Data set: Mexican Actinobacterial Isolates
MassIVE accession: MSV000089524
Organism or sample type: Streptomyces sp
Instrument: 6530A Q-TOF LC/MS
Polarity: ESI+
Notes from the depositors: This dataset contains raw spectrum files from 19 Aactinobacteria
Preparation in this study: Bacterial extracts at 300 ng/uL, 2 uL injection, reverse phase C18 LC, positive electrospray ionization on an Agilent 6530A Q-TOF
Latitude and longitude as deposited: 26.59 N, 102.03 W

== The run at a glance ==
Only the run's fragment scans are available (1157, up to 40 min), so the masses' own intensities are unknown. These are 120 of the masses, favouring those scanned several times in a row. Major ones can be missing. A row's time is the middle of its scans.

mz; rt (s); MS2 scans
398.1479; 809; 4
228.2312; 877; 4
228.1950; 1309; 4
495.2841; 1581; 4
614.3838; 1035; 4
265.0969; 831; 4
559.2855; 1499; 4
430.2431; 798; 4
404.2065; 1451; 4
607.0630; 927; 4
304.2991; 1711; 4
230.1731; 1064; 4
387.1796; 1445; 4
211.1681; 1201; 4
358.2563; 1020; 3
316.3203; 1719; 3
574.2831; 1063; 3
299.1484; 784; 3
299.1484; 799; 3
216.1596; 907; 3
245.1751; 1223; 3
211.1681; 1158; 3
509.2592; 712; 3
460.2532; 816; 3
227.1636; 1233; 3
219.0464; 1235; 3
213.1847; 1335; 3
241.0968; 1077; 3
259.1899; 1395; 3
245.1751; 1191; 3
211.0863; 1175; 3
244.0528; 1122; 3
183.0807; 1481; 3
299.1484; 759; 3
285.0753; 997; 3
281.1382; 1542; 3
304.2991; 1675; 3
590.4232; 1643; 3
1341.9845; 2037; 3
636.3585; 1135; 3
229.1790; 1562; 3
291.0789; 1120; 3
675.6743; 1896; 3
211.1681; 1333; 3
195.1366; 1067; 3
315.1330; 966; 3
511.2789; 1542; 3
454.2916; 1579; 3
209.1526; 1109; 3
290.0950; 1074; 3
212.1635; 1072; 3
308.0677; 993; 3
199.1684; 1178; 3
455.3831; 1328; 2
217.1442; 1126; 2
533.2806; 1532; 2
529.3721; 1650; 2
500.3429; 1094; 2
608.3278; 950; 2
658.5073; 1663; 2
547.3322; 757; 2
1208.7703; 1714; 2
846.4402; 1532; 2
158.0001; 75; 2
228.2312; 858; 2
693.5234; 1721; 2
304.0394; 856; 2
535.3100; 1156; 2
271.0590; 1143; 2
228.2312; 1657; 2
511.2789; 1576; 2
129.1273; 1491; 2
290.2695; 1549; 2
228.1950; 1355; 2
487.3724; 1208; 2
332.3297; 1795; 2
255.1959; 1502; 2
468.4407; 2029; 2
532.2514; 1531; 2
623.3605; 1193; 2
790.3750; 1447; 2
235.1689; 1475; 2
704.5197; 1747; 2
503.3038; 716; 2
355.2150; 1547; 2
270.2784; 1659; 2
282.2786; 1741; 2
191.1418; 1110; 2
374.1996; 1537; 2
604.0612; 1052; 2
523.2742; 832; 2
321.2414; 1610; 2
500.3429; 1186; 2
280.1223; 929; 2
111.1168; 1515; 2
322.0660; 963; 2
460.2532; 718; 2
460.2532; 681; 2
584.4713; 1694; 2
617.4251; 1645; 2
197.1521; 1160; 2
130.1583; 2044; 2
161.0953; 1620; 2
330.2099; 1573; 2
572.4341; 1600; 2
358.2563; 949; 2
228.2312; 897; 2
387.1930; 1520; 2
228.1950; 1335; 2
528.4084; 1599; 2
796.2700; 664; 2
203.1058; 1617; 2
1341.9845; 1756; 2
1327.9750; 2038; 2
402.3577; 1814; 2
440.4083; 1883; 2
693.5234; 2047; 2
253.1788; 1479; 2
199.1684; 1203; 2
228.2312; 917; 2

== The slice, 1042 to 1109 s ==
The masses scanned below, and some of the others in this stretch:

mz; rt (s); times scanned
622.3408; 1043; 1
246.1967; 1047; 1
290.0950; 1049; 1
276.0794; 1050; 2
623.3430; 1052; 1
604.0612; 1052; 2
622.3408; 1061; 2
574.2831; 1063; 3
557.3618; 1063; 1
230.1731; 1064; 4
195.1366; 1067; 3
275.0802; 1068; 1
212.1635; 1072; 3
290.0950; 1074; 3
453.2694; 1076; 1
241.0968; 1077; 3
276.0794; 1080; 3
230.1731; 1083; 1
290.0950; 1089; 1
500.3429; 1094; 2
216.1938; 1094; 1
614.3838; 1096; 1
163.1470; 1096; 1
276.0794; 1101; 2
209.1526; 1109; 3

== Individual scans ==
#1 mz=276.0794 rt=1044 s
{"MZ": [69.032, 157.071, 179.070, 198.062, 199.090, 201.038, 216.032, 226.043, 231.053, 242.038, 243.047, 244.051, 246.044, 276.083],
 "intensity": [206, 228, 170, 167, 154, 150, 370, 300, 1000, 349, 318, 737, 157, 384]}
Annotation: Ion formula probably C13H14N3O2S+.
Fragment ions:
201.038 C12H9OS+ loss of CH5N3O
226.043 C12H8N3S+
242.038 C12H8N3OS+
244.051 C12H10N3OS+ loss of CH4O
276.083 C13H14N3O2S+ (precursor)

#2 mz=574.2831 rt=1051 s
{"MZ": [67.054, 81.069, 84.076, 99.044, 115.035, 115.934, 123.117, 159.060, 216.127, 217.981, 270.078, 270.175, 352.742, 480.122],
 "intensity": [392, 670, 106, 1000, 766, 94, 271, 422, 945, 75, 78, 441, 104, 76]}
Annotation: Ion formula probably C27H44NO12+. A better scan would help confirm this. Some main peaks are unassigned, so the spectrum may be mixed.

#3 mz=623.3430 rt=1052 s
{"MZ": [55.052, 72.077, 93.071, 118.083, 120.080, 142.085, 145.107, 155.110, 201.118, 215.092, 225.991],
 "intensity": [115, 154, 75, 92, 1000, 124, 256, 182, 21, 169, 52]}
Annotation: Low-mass fragments fit 93.071 C7H9+, 55.052 C4H7+. No formula scored well. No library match.

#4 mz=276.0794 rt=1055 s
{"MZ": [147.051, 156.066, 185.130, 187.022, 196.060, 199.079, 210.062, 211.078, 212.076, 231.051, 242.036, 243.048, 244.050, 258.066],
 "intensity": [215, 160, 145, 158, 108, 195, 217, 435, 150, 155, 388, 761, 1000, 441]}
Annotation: Ion formula probably C13H14N3O2S+.

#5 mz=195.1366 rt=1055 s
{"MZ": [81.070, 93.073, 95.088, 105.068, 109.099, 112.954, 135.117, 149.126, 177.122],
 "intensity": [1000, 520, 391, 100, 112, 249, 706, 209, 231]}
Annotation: Ion formula probably C12H19O2+.
Fragment ions:
81.070 C6H9+
105.068 C8H9+ loss of C4H10O2
135.117 C10H15+ loss of C2H4O2

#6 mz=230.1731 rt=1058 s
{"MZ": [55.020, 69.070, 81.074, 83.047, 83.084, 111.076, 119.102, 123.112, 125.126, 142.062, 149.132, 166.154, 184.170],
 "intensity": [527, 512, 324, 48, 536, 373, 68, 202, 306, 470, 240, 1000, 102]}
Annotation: The ion is C12H24NO3+. A better scan would help confirm this. Some main peaks are unassigned, so the spectrum may be mixed.

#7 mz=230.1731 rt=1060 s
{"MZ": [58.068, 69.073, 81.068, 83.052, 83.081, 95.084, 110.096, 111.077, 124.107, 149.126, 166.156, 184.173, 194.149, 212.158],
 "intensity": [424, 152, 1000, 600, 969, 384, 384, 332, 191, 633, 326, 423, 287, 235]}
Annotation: Ion formula probably C12H24NO3+. A better scan would help confirm this. Some main peaks are unassigned, so the spectrum may be mixed.

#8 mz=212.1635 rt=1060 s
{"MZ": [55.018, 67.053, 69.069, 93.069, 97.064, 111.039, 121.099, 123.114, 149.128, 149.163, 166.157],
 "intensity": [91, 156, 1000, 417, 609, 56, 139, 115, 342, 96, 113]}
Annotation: Ion formula probably C12H22NO2+.
Fragment ions:
55.018 C3H3O+
67.053 C5H7+
69.069 C5H9+
93.069 C7H9+
97.064 C6H9O+
121.099 C9H13+ loss of C3H9NO2
166.157 C11H20N+ loss of CH2O2

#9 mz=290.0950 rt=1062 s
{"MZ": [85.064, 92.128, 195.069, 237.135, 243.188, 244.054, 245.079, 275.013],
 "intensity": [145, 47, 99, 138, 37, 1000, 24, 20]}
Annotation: Precursor loses C2H6O to 244.054. Formula candidates: C16H17ClNO2+ 0.49. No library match.

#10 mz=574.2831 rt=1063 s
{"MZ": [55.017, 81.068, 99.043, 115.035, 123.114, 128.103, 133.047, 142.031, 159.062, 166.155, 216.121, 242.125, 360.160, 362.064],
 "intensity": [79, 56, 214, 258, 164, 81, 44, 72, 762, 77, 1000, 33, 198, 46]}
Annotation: Ion formula probably C27H44NO12+. A better scan would help confirm this.
Fragment ions:
55.017 C3H3O+
81.068 C6H9+
99.043 C5H7O2+
216.121 C10H18NO4+

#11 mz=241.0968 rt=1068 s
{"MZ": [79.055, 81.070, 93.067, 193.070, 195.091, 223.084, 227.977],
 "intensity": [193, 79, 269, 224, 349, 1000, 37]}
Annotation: Likely formula C14H12N2O2 ([M+H]+, ion C14H13N2O2+).
Possible structures for C14H12N2O2 [M+H]+ (probability):
O=C(O)CCc1nccc2c1[nH]c1ccccc12 0.16
something else 0.84
Fragment ions:
79.055 C6H7+
81.070 C6H9+
195.091 C13H11N2+ loss of CH2O2
223.084 C14H11N2O+ loss of H2O

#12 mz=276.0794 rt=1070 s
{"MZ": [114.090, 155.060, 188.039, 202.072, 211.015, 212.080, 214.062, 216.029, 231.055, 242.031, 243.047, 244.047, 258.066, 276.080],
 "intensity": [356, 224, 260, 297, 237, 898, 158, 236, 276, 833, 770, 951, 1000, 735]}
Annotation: [M+H]+ of C13H13N3O2S; best candidate, uncertain: Collismycin A, COc1cc(-c2ccccn2)nc(C=NO)c1SC.
Possible structures for C13H13N3O2S [M+H]+ (probability):
Collismycin A, COc1cc(-c2ccccn2)nc(C=NO)c1SC 0.54
something else 0.46
Fragment ions:
155.060 C10H7N2+
212.080 C12H10N3O+ loss of CH4OS
214.062 C11H8N3O2+ loss of C2H6S
258.066 C13H12N3OS+ loss of H2O
276.080 C13H14N3O2S+ (precursor)

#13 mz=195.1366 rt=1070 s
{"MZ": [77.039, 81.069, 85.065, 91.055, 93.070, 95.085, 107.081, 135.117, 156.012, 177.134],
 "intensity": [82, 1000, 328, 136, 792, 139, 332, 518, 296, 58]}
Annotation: The ion is C12H19O2+.
Fragment ions:
77.039 C6H5+
81.069 C6H9+
85.065 C5H9O+
91.055 C7H7+
93.070 C7H9+
95.085 C7H11+
135.117 C10H15+ loss of C2H4O2

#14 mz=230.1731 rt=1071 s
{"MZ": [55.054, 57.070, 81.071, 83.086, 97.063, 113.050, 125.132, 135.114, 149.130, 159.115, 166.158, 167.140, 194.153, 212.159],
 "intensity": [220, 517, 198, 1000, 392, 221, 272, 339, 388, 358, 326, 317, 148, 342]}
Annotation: Ion formula probably C12H24NO3+.
Fragment ions:
55.054 C4H7+
57.070 C4H9+
81.071 C6H9+
83.086 C6H11+
97.063 C6H9O+
125.132 C9H17+
159.115 C12H15+
166.158 C11H20N+ loss of CH2O2 + H2O
194.153 C12H20NO+ loss of 2 H2O

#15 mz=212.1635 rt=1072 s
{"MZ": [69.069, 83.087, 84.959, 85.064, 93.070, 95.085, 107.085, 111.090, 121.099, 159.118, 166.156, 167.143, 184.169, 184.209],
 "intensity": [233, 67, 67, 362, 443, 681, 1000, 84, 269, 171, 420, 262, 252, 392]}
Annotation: Ion formula probably C12H22NO2+.
Fragment ions:
69.069 C5H9+
85.064 C5H9O+
93.070 C7H9+
95.085 C7H11+
107.085 C8H11+
159.118 C12H15+ loss of 2 H2O + NH3
167.143 C11H19O+ loss of CH3NO
184.169 C11H22NO+ loss of CO

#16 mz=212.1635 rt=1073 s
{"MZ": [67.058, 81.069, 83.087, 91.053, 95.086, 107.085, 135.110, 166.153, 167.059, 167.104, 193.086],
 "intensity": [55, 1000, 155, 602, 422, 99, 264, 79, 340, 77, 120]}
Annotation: The ion is C12H22NO2+.
Fragment ions:
81.069 C6H9+
91.053 C7H7+
95.086 C7H11+
107.085 C8H11+

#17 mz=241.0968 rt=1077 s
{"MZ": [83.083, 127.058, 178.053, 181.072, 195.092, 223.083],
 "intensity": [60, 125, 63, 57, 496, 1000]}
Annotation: Ion formula probably C14H13N2O2+. A better scan would help confirm this.

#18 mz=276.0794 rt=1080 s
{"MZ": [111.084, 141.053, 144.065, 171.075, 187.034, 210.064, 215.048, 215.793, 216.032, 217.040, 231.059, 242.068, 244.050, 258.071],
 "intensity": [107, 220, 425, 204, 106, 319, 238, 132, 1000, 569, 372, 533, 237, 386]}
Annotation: The ion is C13H14N3O2S+. A better scan would help confirm this. Some main peaks are unassigned, so the spectrum may be mixed.

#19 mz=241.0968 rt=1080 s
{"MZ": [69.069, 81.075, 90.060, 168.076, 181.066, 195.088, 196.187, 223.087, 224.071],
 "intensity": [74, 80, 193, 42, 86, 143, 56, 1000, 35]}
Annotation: Likely formula C14H12N2O2 ([M+H]+, ion C14H13N2O2+).
Possible structures for C14H12N2O2 [M+H]+ (probability):
O=C(O)CCc1nccc2c1[nH]c1ccccc12 0.45
something else 0.55
Fragment ions:
181.066 C13H9O+ loss of CH4N2O
223.087 C14H11N2O+ loss of H2O

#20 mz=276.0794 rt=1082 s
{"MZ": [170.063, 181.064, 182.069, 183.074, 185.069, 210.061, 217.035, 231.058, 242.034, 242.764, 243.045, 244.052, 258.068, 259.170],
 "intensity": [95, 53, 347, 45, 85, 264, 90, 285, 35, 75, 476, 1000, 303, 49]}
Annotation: Formula C13H13N3O2S, ion [M+H]+. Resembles Collismycin A (COc1cc(-c2ccccn2)nc(C=NO)c1SC) but not peak for peak; possibly an isomer.
Fragment ions:
182.069 C11H8N3+ loss of C2H6O2S
231.058 C12H11N2OS+ loss of CH3NO
244.052 C12H10N3OS+ loss of CH4O
258.068 C13H12N3OS+ loss of H2O

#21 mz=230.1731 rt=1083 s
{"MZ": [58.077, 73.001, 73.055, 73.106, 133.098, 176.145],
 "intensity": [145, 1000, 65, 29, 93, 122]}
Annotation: Ion formula probably C12H24NO3+. A better scan would help confirm this. Some main peaks are unassigned, so the spectrum may be mixed.

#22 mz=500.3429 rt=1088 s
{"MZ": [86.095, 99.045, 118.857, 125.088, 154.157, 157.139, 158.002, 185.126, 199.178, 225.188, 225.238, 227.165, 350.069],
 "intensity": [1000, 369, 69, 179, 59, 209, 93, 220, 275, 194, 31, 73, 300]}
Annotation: Likely formula C24H45N5O6 ([M+H]+, ion C24H46N5O6+). A better scan would help confirm this.
Fragment ions:
86.095 C5H12N+
99.045 C5H7O2+
227.165 C13H23O3+

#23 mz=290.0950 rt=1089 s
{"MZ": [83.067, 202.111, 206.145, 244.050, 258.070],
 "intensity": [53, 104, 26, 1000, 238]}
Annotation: Precursor loses CH4O to 258.070, C2H6O to 244.050. Formula candidates: C16H17ClNO2+ 0.29. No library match.

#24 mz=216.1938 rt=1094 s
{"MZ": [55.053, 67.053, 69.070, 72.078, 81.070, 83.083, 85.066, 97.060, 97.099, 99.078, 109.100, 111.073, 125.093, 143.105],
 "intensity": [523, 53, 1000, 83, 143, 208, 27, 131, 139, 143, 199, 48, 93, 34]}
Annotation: Ion formula probably C12H26NO2+. A better scan would help confirm this.
Fragment ions:
55.053 C4H7+
67.053 C5H7+
69.070 C5H9+
81.070 C6H9+
109.100 C8H13+

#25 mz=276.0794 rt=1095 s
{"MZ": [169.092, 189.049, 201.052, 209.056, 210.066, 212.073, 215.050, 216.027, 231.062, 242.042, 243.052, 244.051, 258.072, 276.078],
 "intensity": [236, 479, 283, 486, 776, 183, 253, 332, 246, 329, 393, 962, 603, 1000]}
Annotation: [M+H]+ of C13H13N3O2S, probably Collismycin A, COc1cc(-c2ccccn2)nc(C=NO)c1SC.
Possible structures for C13H13N3O2S [M+H]+ (probability):
Collismycin A, COc1cc(-c2ccccn2)nc(C=NO)c1SC 0.83
something else 0.17
Fragment ions:
189.049 C10H9N2S+ loss of C3H5NO2
210.066 C12H8N3O+
244.051 C12H10N3OS+ loss of CH4O
258.072 C13H12N3OS+ loss of H2O
276.078 C13H14N3O2S+ (precursor)

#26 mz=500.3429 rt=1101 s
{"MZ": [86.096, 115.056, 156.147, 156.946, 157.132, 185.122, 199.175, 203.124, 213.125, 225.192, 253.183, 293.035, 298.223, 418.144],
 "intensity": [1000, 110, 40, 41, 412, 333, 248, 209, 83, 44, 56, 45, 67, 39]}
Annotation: Likely formula C24H45N5O6 ([M+H]+, ion C24H46N5O6+). Likely class: Polypeptides.
Fragment ions:
86.096 C5H12N+
115.056 C9H7+
157.132 C8H17N2O+
298.223 C14H28N5O2+

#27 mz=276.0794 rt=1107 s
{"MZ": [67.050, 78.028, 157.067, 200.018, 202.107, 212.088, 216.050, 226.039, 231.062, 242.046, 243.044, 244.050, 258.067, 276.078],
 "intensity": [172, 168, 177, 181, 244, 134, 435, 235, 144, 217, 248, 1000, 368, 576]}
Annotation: Ion formula probably C13H14N3O2S+. Some main peaks are unassigned, so the spectrum may be mixed.

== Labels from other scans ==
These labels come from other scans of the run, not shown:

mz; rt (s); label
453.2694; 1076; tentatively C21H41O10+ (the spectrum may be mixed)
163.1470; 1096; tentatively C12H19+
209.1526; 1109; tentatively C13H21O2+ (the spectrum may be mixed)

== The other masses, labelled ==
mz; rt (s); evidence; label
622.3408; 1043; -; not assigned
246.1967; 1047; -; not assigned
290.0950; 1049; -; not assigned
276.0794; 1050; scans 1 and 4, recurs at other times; tentatively C13H14N3O2S+ (perhaps background, or a peak's tail)
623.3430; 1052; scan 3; not assigned
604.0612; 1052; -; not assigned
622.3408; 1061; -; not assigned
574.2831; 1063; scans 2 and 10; tentatively C27H44NO12+ (the spectrum may be mixed)
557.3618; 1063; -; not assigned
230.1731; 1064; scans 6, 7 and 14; probably C12H24NO3+ (the spectrum may be mixed)
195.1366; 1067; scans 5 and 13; tentatively C12H19O2+
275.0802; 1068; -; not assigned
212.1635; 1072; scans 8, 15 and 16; tentatively C12H22NO2+
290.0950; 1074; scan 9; not assigned
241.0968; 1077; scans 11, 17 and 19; probably C14H12N2O2 [M+H]+
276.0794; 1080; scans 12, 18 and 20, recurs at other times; tentatively Collismycin A, C13H13N3O2S [M+H]+ (perhaps background, or a peak's tail)
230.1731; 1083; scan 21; tentatively C12H24NO3+ (the spectrum may be mixed)
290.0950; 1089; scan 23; not assigned
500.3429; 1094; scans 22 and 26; probably C24H45N5O6 [M+H]+
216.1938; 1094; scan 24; tentatively C12H26NO2+
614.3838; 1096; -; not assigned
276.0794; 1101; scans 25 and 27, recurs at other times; likely Collismycin A, C13H13N3O2S [M+H]+ (perhaps background, or a peak's tail)